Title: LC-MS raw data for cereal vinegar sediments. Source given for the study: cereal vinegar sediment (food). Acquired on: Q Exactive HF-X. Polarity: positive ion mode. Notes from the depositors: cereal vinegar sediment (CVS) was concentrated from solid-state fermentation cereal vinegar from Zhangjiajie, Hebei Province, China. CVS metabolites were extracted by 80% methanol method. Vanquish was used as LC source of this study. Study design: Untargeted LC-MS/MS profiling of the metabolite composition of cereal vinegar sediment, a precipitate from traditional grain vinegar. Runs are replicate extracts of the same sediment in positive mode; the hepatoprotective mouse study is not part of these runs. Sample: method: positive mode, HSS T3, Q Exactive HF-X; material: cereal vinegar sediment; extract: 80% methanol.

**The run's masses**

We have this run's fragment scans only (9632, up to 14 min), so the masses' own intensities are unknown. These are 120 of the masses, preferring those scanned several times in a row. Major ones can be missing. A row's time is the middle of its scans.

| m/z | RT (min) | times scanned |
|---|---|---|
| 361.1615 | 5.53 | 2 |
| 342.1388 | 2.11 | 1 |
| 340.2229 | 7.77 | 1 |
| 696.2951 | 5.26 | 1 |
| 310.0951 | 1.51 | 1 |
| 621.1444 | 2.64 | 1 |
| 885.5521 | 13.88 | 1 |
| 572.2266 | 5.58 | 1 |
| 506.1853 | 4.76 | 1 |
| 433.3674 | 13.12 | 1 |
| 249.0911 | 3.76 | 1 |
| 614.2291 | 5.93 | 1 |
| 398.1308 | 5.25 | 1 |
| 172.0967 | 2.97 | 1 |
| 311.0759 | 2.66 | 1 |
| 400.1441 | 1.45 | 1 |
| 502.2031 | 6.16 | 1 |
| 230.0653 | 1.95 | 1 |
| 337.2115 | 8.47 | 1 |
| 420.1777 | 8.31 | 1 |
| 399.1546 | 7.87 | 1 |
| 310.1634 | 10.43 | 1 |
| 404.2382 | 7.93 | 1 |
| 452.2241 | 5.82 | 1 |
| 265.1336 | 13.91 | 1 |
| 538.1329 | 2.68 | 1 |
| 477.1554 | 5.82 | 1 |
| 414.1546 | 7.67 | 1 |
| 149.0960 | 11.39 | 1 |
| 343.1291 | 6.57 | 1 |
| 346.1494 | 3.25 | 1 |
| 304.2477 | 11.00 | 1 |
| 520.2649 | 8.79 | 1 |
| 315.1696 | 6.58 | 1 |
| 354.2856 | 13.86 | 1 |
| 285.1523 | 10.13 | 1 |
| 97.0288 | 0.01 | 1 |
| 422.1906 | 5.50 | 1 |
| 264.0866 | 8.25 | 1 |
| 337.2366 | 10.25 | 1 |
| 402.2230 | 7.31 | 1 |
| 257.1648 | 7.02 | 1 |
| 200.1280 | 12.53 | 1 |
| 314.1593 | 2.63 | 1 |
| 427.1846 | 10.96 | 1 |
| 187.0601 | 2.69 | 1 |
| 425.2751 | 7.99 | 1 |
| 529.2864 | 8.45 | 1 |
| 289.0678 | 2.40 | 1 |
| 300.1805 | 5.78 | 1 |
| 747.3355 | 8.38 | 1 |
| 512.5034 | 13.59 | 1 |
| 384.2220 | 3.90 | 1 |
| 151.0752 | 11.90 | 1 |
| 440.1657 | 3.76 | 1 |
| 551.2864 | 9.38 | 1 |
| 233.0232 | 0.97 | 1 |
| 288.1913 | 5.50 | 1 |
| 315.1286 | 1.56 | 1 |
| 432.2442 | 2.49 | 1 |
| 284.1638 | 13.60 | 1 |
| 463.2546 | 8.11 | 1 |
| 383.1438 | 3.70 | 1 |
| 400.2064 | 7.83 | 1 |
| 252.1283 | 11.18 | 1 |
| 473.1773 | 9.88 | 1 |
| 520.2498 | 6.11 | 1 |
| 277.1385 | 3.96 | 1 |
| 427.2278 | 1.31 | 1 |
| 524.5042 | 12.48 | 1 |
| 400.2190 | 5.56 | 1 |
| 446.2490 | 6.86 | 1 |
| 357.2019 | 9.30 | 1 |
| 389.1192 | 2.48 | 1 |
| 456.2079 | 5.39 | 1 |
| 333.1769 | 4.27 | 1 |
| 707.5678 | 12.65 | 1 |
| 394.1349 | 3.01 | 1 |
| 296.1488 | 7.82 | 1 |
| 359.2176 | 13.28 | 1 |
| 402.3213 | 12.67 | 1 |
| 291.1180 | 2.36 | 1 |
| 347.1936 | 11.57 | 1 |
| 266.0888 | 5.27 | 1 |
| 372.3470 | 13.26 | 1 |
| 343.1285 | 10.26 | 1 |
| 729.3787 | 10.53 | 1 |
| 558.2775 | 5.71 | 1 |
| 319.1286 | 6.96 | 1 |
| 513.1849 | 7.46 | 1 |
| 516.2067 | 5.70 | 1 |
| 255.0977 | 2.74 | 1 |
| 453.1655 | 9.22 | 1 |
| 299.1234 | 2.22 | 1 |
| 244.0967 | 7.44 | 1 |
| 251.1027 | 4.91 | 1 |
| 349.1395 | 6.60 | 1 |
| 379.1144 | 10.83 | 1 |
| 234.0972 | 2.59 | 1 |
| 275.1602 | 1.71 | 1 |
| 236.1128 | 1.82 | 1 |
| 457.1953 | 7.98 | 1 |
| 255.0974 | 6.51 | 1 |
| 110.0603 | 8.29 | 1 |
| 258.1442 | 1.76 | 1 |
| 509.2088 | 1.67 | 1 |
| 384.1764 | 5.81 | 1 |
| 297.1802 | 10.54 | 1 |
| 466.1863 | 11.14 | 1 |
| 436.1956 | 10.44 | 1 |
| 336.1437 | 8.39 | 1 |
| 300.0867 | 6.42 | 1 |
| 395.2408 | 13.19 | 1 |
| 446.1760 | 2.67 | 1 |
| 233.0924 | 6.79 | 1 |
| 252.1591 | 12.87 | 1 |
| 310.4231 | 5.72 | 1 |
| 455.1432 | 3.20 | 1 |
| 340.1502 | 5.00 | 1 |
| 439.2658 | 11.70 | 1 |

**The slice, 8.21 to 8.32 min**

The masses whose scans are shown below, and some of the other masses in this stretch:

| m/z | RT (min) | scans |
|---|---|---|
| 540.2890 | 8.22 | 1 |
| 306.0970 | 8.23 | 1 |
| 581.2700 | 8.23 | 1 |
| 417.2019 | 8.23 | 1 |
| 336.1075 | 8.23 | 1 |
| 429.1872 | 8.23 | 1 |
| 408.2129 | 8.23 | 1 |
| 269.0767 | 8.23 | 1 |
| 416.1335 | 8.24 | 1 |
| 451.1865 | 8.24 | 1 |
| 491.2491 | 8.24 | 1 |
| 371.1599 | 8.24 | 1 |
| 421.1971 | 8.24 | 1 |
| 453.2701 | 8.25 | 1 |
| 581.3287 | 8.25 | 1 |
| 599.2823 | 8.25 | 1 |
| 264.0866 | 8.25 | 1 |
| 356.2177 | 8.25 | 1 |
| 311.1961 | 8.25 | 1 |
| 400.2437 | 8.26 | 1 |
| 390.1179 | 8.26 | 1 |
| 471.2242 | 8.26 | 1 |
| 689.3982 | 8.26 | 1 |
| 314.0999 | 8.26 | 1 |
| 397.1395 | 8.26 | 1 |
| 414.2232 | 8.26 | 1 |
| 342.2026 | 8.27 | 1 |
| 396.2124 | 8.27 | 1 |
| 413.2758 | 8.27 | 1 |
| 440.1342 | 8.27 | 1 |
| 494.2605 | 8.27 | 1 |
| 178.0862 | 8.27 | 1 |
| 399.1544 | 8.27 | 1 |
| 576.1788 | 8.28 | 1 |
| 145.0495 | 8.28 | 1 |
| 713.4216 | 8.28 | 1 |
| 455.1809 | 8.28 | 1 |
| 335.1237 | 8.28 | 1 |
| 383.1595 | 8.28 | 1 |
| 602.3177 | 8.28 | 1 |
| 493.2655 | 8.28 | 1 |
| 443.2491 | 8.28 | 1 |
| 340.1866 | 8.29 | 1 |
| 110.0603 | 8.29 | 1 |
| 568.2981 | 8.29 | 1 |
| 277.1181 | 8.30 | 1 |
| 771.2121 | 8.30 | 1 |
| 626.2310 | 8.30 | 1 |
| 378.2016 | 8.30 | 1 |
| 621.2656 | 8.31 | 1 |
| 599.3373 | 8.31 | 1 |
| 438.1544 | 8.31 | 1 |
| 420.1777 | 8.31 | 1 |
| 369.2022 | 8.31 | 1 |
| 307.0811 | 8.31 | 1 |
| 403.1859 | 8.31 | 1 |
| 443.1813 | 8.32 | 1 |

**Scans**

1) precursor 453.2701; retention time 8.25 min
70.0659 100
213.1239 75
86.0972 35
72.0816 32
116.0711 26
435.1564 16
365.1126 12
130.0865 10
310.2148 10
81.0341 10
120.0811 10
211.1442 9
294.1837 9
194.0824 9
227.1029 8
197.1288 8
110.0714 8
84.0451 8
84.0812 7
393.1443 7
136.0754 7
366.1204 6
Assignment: C22H37N4O6+; most likely C22H36N4O6 as [M+H]+. No structure assigned. (p = 0.94).
Annotated peaks:
- 310.2148 C16H28N3O3+
- 227.1029 C10H15N2O4+
- 213.1239 C10H17N2O3+
- 211.1442 C11H19N2O2+
- 197.1288 C10H17N2O2+
- 194.0824 C10H12NO3+
- 136.0754 C8H10NO+
- 130.0865 C6H12NO2+
- 120.0811 C8H10N+
- 116.0711 C5H10NO2+
- 110.0714 C5H8N3+
- 86.0972 C5H12N+
- 84.0812 C5H10N+
- 84.0451 C4H6NO+
- 81.0341 C5H5O+
- 72.0816 C4H10N+
- 70.0659 C4H8N+

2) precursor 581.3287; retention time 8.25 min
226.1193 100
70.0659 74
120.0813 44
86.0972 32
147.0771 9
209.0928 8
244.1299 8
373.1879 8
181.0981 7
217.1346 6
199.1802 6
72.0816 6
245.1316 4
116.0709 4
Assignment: Best ion formula, uncertain: C27H45N6O8+. The call may need more than this one scan. (p = 0.56).
Annotated peaks:
- 244.1299 C10H18N3O4+
- 226.1193 C10H16N3O3+
- 217.1346 C13H17N2O+
- 209.0928 C10H13N2O3+
- 181.0981 C9H13N2O2+
- 147.0771 C5H11N2O3+
- 120.0813 C8H10N+
- 116.0709 C5H10NO2+
- 86.0972 C5H12N+
- 72.0816 C4H10N+
- 70.0659 C4H8N+

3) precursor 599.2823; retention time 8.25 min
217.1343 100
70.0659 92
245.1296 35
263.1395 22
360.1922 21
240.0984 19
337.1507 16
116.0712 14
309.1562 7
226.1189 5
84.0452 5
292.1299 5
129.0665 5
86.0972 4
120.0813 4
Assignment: Best ion formula, uncertain: C29H39N6O8+. (p = 0.56).
Annotated peaks:
- 292.1299 C14H18N3O4+
- 263.1395 C14H19N2O3+
- 245.1296 C14H17N2O2+
- 240.0984 C10H14N3O4+
- 226.1189 C10H16N3O3+
- 217.1343 C13H17N2O+
- 129.0665 C5H9N2O2+
- 120.0813 C8H10N+
- 116.0712 C5H10NO2+
- 86.0972 C5H12N+
- 84.0452 C4H6NO+
- 70.0659 C4H8N+

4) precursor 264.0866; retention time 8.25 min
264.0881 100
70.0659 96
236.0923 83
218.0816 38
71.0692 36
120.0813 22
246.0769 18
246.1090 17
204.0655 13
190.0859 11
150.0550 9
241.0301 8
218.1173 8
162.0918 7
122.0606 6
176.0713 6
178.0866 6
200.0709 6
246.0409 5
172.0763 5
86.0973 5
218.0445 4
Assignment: Composition C13H14NO5+; not identified further. (p = 1.00).
Annotated peaks:
- 264.0881 C13H14NO5+ precursor
- 246.0769 C13H12NO4+
- 236.0923 C12H14NO4+
- 218.0816 C12H12NO3+
- 204.0655 C11H10NO3+
- 200.0709 C12H10NO2+
- 178.0866 C10H12NO2+
- 176.0713 C10H10NO2+
- 172.0763 C11H10NO+
- 162.0918 C10H12NO+
- 150.0550 C8H8NO2+
- 122.0606 C7H8NO+
- 120.0813 C8H10N+
- 70.0659 C4H8N+

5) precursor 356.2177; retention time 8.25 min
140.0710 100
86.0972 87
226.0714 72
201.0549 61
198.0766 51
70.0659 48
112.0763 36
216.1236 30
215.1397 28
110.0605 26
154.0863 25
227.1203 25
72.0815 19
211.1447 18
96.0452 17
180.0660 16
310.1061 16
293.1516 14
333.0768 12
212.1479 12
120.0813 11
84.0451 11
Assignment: C17H30N3O5+; most likely C17H29N3O5 as [M+H]+. No structure assigned. (p = 0.82).
Annotated peaks:
- 293.1516 C15H21N2O4+
- 226.0714 C10H12NO5+
- 216.1236 C10H18NO4+
- 215.1397 C10H19N2O3+
- 211.1447 C11H19N2O2+
- 198.0766 C9H12NO4+
- 180.0660 C9H10NO3+
- 154.0863 C8H12NO2+
- 140.0710 C7H10NO2+
- 120.0813 C8H10N+
- 112.0763 C6H10NO+
- 110.0605 C6H8NO+
- 96.0452 C5H6NO+
- 86.0972 C5H12N+
- 84.0451 C4H6NO+
- 72.0815 C4H10N+
- 70.0659 C4H8N+

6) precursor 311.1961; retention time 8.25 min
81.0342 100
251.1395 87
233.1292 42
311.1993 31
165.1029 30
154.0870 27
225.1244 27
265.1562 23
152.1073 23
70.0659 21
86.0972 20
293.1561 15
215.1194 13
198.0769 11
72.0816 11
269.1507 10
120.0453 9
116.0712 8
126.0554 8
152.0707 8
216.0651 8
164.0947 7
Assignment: Neutral losses: C3H6 to 269.1507, C2H6O to 265.1562. Candidate ion formulas, none certain: C16H27N2O4+ 0.71. The first would be C16H26N2O4 as [M+H]+. Under C16H27N2O4+: fragments: 269.1507 C13H21N2O4+, 265.1562 C14H21N2O3+, 251.1395 C13H19N2O3+, 233.1292 C13H17N2O2+, 225.1244 C11H17N2O3+, 215.1194 C13H15N2O+, 198.0769 C9H12NO4+, 165.1029 C9H13N2O+, 154.0870 C8H12NO2+, 152.1073 C9H14NO+, 152.0707 C8H10NO2+, 126.0554 C6H8NO2+, 120.0453 C7H6NO+, 116.0712 C5H10NO2+, 86.0972 C5H12N+, 81.0342 C5H5O+, 72.0816 C4H10N+, 70.0659 C4H8N+.

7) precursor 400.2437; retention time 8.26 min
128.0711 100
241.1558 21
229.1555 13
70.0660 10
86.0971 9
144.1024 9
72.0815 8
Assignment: C19H34N3O6+; most likely C19H33N3O6 as [M+H]+. No structure assigned. (p = 0.99).
Annotated peaks:
- 241.1558 C12H21N2O3+
- 229.1555 C11H21N2O3+
- 144.1024 C7H14NO2+
- 128.0711 C6H10NO2+
- 86.0971 C5H12N+
- 72.0815 C4H10N+
- 70.0660 C4H8N+

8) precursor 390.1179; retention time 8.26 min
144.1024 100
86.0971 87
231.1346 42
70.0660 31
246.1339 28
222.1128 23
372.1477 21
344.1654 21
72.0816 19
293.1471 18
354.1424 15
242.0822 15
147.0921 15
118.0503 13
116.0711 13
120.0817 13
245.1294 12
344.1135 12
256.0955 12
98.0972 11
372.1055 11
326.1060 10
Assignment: Neutral losses: HCl to 354.1424, CH2O2 to 344.1135. By mass alone: 147.0921 C9H11N2+, 144.1024 C7H14NO2+, 120.0817 C8H10N+, 118.0503 C4H8NO3+, 116.0711 C5H10NO2+, 98.0972 C6H12N+, 86.0971 C5H12N+, 72.0816 C4H10N+, 70.0660 C4H8N+. Commonly read as 86.0971 (leucine or isoleucine immonium), 70.0660 (proline immonium), though other structures fit.

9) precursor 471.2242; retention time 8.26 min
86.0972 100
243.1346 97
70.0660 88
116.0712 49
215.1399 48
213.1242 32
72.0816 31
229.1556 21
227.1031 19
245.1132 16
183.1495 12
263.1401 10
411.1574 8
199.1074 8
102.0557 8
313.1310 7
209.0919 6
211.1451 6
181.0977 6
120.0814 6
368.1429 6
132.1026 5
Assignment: Best ion formula, uncertain: C24H31N4O6+. (p = 0.62).
Annotated peaks:
- 411.1574 C22H23N2O6+
- 313.1310 C16H17N4O3+
- 263.1401 C14H19N2O3+
- 243.1346 C11H19N2O4+
- 229.1556 C11H21N2O3+
- 227.1031 C10H15N2O4+
- 215.1399 C10H19N2O3+
- 213.1242 C10H17N2O3+
- 211.1451 C11H19N2O2+
- 183.1495 C10H19N2O+
- 181.0977 C9H13N2O2+
- 132.1026 C6H14NO2+
- 120.0814 C8H10N+
- 116.0712 C5H10NO2+
- 102.0557 C4H8NO2+
- 86.0972 C5H12N+
- 72.0816 C4H10N+
- 70.0660 C4H8N+
Chance of each structure for C24H30N4O6 [M+H]+:
- O=C1CCC(C(=O)NC(Cc2ccccc2)C(=O)N2CCCC2C(=O)N2CCCC2C(=O)O)N1 (in silico), p=13%
- not listed, p=87%

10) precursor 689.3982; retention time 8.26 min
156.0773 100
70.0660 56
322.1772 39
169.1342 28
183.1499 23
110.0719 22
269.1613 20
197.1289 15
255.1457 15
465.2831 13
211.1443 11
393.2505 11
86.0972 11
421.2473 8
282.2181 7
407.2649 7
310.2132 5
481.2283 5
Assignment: By mass alone: 169.1342 C9H17N2O+, 156.0773 C6H10N3O2+, 110.0719 C5H8N3+, 86.0972 C5H12N+, 70.0660 C4H8N+. Commonly read as 110.0719 (histidine immonium), 70.0660 (proline immonium), though other structures fit.

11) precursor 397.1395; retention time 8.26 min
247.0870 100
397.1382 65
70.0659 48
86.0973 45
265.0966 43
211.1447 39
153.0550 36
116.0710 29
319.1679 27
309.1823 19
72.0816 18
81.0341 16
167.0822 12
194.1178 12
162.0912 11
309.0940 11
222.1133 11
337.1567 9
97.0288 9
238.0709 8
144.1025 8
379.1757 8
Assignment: By mass alone: 167.0822 C8H11N2O2+, 153.0550 C8H9O3+, 144.1025 C7H14NO2+, 116.0710 C5H10NO2+, 97.0288 C5H5O2+, 86.0973 C5H12N+, 81.0341 C5H5O+, 72.0816 C4H10N+, 70.0659 C4H8N+. Commonly read as 86.0973 (leucine or isoleucine immonium), 70.0659 (proline immonium), though other structures fit.

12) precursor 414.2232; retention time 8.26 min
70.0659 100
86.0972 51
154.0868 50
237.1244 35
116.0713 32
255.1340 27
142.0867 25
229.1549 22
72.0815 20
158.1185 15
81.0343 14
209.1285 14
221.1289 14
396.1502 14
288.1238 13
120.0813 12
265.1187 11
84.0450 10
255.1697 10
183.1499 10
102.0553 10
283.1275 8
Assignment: C19H32N3O7+; most likely C19H31N3O7 as [M+H]+. No structure assigned. (p = 0.98).
Annotated peaks:
- 288.1238 C16H18NO4+
- 265.1187 C13H17N2O4+
- 237.1244 C12H17N2O3+
- 229.1549 C11H21N2O3+
- 221.1289 C12H17N2O2+
- 209.1285 C11H17N2O2+
- 183.1499 C10H19N2O+
- 158.1185 C8H16NO2+
- 154.0868 C8H12NO2+
- 142.0867 C7H12NO2+
- 120.0813 C8H10N+
- 116.0713 C5H10NO2+
- 102.0553 C4H8NO2+
- 86.0972 C5H12N+
- 84.0450 C4H6NO+
- 81.0343 C5H5O+
- 72.0815 C4H10N+
- 70.0659 C4H8N+

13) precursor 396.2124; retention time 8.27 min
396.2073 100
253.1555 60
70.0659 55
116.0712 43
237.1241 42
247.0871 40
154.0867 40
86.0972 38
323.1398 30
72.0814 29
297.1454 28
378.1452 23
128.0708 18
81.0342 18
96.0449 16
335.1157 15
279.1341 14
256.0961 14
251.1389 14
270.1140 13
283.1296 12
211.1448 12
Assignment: Candidate ion formulas, none certain: C19H30N3O6+ 0.86. The first would be C19H29N3O6 as [M+H]+. Under C19H30N3O6+: peaks explained: 297.1454 C14H21N2O5+, 283.1296 C13H19N2O5+, 270.1140 C16H16NO3+, 253.1555 C13H21N2O3+, 237.1241 C12H17N2O3+, 211.1448 C11H19N2O2+, 154.0867 C8H12NO2+, 128.0708 C6H10NO2+, 116.0712 C5H10NO2+, 96.0449 C5H6NO+, 86.0972 C5H12N+, 81.0342 C5H5O+, 72.0814 C4H10N+, 70.0659 C4H8N+.

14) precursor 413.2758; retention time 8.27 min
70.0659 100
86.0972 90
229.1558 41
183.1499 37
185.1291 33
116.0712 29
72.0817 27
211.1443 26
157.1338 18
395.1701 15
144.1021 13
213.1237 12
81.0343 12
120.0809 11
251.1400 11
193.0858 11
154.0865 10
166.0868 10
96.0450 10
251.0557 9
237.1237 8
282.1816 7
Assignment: C20H37N4O5+; most likely C20H36N4O5 as [M+H]+. No structure assigned. (p = 0.91). Likely class: Polypeptides.
Annotated peaks:
- 282.1816 C14H24N3O3+
- 251.1400 C13H19N2O3+
- 237.1237 C12H17N2O3+
- 229.1558 C11H21N2O3+
- 213.1237 C10H17N2O3+
- 211.1443 C11H19N2O2+
- 193.0858 C9H11N3O2+•
- 185.1291 C9H17N2O2+
- 183.1499 C10H19N2O+
- 166.0868 C9H12NO2+
- 157.1338 C8H17N2O+
- 154.0865 C8H12NO2+
- 144.1021 C7H14NO2+
- 120.0809 C8H10N+
- 116.0712 C5H10NO2+
- 96.0450 C5H6NO+
- 86.0972 C5H12N+
- 81.0343 C5H5O+
- 72.0817 C4H10N+
- 70.0659 C4H8N+

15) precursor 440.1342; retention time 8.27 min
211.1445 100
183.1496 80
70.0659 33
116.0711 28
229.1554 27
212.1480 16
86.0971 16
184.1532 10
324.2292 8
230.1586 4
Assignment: By mass alone: 116.0711 C5H10NO2+, 86.0971 C5H12N+, 70.0659 C4H8N+. Commonly read as 86.0971 (leucine or isoleucine immonium), 70.0659 (proline immonium), though other structures fit.

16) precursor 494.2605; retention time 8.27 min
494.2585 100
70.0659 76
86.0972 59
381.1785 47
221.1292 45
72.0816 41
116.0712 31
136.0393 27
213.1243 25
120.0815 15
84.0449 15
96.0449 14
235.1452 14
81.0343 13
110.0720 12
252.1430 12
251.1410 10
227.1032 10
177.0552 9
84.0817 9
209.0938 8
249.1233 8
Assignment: By mass alone: 120.0815 C8H10N+, 116.0712 C5H10NO2+, 110.0720 C5H8N3+, 96.0449 C5H6NO+, 86.0972 C5H12N+, 84.0449 C4H6NO+, 81.0343 C5H5O+, 72.0816 C4H10N+, 70.0659 C4H8N+. Commonly read as 120.0815 (phenylalanine immonium), 110.0720 (histidine immonium), 86.0972 (leucine or isoleucine immonium), though other structures fit.

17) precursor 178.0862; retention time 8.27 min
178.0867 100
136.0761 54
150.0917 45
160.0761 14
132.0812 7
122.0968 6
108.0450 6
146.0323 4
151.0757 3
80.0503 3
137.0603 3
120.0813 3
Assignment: Composition C10H12NO2+; not identified further. Possibly formed in the source. (p = 0.99).
Annotated peaks:
- 178.0867 C10H12NO2+ precursor
- 160.0761 C10H10NO+
- 151.0757 C9H11O2+
- 150.0917 C9H12NO+
- 137.0603 C8H9O2+
- 136.0761 C8H10NO+
- 132.0812 C9H10N+
- 122.0968 C8H12N+
- 120.0813 C8H10N+
- 108.0450 C6H6NO+
- 80.0503 C5H6N+

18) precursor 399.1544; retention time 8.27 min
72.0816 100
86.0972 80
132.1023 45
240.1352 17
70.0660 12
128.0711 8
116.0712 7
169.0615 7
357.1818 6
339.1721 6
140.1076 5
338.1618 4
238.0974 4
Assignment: By mass alone: 169.0615 C7H9N2O3+, 132.1023 C6H14NO2+, 128.0711 C6H10NO2+, 116.0712 C5H10NO2+, 86.0972 C5H12N+, 72.0816 C4H10N+, 70.0660 C4H8N+. Commonly read as 86.0972 (leucine or isoleucine immonium), though other structures fit.

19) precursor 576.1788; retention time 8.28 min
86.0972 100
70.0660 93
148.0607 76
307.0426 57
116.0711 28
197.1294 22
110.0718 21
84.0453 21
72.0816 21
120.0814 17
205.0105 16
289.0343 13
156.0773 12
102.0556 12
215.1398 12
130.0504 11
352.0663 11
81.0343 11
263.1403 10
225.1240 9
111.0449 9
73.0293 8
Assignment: By mass alone: 156.0773 C6H10N3O2+, 130.0504 C5H8NO3+, 120.0814 C8H10N+, 116.0711 C5H10NO2+, 111.0449 C6H7O2+, 110.0718 C5H8N3+, 102.0556 C4H8NO2+, 86.0972 C5H12N+, 84.0453 C4H6NO+, 81.0343 C5H5O+, 73.0293 C3H5O2+, 72.0816 C4H10N+, 70.0660 C4H8N+. Commonly read as 120.0814 (phenylalanine immonium), 110.0718 (histidine immonium), 86.0972 (leucine or isoleucine immonium), though other structures fit.

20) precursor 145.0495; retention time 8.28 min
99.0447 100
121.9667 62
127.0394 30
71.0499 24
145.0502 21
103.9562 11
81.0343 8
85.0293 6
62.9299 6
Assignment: Composition C6H9O4+; not identified further. (p = 0.99).
Annotated peaks:
- 145.0502 C6H9O4+ precursor
- 127.0394 C6H7O3+
- 99.0447 C5H7O2+
- 85.0293 C4H5O2+
- 81.0343 C5H5O+
- 71.0499 C4H7O+

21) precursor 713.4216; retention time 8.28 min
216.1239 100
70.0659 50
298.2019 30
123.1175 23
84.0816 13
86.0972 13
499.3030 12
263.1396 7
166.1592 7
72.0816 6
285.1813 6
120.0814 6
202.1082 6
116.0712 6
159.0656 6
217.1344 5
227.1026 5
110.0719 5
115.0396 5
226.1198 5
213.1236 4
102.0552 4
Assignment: By mass alone: 123.1175 C9H15+, 120.0814 C8H10N+, 116.0712 C5H10NO2+, 110.0719 C5H8N3+, 86.0972 C5H12N+, 84.0816 C5H10N+, 72.0816 C4H10N+, 70.0659 C4H8N+. Commonly read as 70.0659 (proline immonium), though other structures fit. Candidate ion formulas, none certain: C36H61N2O12+ 0.22.

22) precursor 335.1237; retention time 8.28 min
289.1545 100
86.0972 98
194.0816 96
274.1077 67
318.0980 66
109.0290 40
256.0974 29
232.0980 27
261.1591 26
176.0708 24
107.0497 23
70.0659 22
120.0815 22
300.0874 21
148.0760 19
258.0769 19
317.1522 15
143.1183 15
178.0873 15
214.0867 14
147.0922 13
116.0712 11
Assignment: Best ion formula, uncertain: C16H19N2O6+. (p = 0.72).
Annotated peaks:
- 318.0980 C16H16NO6+
- 300.0874 C16H14NO5+
- 274.1077 C15H16NO4+
- 258.0769 C14H12NO4+
- 256.0974 C15H14NO3+
- 232.0980 C13H14NO3+
- 214.0867 C13H12NO2+
- 194.0816 C10H12NO3+
- 178.0873 C10H12NO2+
- 176.0708 C10H10NO2+
- 148.0760 C9H10NO+
- 147.0922 C9H11N2+
- 120.0815 C8H10N+
- 116.0712 C5H10NO2+
- 109.0290 C6H5O2+
- 107.0497 C7H7O+
- 86.0972 C5H12N+
- 70.0659 C4H8N+

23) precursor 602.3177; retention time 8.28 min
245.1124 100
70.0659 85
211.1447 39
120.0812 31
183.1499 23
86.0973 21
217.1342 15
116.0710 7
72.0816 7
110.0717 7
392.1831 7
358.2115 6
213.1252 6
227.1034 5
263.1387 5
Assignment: C30H44N5O8+; most likely C30H43N5O8 as [M+H]+. No structure assigned. (p = 0.95).
Annotated peaks:
- 392.1831 C19H26N3O6+
- 245.1124 C8H15N5O4+•
- 227.1034 C10H15N2O4+
- 217.1342 C13H17N2O+
- 213.1252 C10H17N2O3+
- 211.1447 C11H19N2O2+
- 183.1499 C10H19N2O+
- 120.0812 C8H10N+
- 116.0710 C5H10NO2+
- 110.0717 C5H8N3+
- 86.0973 C5H12N+
- 72.0816 C4H10N+
- 70.0659 C4H8N+

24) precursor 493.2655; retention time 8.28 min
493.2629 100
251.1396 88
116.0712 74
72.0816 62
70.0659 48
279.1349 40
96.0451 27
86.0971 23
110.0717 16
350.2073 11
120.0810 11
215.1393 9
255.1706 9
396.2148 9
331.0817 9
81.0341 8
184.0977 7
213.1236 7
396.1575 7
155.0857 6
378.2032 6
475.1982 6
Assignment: By mass alone: 155.0857 C12H11+, 120.0810 C8H10N+, 116.0712 C5H10NO2+, 110.0717 C5H8N3+, 96.0451 C5H6NO+, 86.0971 C5H12N+, 81.0341 C5H5O+, 72.0816 C4H10N+, 70.0659 C4H8N+. Commonly read as 110.0717 (histidine immonium), 86.0971 (leucine or isoleucine immonium), 70.0659 (proline immonium), though other structures fit. Candidate ion formulas, none certain: C24H37N4O7+ 0.15.

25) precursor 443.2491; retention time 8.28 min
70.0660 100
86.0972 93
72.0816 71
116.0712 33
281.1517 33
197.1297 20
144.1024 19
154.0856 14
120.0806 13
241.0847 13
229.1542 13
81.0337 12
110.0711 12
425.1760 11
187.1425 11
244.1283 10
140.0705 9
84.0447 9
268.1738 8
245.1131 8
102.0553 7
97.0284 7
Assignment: By mass alone: 144.1024 C7H14NO2+, 116.0712 C5H10NO2+, 102.0553 C4H8NO2+, 97.0284 C5H5O2+, 86.0972 C5H12N+, 84.0447 C4H6NO+, 81.0337 C5H5O+, 72.0816 C4H10N+, 70.0660 C4H8N+. Commonly read as 86.0972 (leucine or isoleucine immonium), 70.0660 (proline immonium), though other structures fit.

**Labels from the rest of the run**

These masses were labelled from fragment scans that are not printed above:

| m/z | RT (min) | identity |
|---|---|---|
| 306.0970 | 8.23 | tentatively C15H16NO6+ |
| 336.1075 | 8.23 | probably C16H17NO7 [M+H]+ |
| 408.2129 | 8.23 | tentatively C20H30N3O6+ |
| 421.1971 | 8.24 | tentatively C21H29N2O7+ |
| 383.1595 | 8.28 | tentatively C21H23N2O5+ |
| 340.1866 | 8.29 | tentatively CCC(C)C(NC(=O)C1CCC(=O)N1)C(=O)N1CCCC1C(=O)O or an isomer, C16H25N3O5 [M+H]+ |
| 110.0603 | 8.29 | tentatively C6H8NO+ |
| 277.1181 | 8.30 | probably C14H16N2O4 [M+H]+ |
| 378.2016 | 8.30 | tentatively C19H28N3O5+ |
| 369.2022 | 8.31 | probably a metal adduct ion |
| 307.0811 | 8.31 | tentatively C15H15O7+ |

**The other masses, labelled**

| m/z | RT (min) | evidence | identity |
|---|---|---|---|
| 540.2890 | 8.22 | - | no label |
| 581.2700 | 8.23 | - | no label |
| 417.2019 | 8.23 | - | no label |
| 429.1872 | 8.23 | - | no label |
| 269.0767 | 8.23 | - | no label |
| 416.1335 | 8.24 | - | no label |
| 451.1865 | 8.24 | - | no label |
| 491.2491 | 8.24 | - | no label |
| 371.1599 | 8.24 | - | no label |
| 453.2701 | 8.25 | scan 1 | probably C22H36N4O6 [M+H]+ |
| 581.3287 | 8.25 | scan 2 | tentatively C27H45N6O8+ |
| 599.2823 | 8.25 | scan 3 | tentatively C29H39N6O8+ |
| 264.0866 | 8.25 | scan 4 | C13H14NO5+ |
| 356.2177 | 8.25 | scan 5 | probably C17H29N3O5 [M+H]+ |
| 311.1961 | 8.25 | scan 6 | no label |
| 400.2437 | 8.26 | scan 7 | probably C19H33N3O6 [M+H]+ |
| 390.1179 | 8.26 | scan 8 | no label |
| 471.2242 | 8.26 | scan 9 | tentatively C24H31N4O6+ |
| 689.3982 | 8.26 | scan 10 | no label |
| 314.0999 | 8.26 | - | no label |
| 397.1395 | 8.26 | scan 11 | no label |
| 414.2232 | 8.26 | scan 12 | probably C19H31N3O7 [M+H]+ |
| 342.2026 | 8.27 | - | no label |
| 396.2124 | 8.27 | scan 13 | no label |
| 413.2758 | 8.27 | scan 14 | probably C20H36N4O5 [M+H]+ |
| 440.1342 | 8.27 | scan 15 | no label |
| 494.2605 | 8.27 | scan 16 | no label |
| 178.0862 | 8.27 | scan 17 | C10H12NO2+ |
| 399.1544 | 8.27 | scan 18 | no label |
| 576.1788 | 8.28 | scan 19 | no label |
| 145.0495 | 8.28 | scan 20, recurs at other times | C6H9O4+ (perhaps background, or a peak's tail) |
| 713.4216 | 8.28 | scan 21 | no label |
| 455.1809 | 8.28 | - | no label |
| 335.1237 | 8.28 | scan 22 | tentatively C16H19N2O6+ |
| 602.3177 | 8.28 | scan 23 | probably C30H43N5O8 [M+H]+ |
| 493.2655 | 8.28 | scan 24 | no label |
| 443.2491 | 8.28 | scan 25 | no label |
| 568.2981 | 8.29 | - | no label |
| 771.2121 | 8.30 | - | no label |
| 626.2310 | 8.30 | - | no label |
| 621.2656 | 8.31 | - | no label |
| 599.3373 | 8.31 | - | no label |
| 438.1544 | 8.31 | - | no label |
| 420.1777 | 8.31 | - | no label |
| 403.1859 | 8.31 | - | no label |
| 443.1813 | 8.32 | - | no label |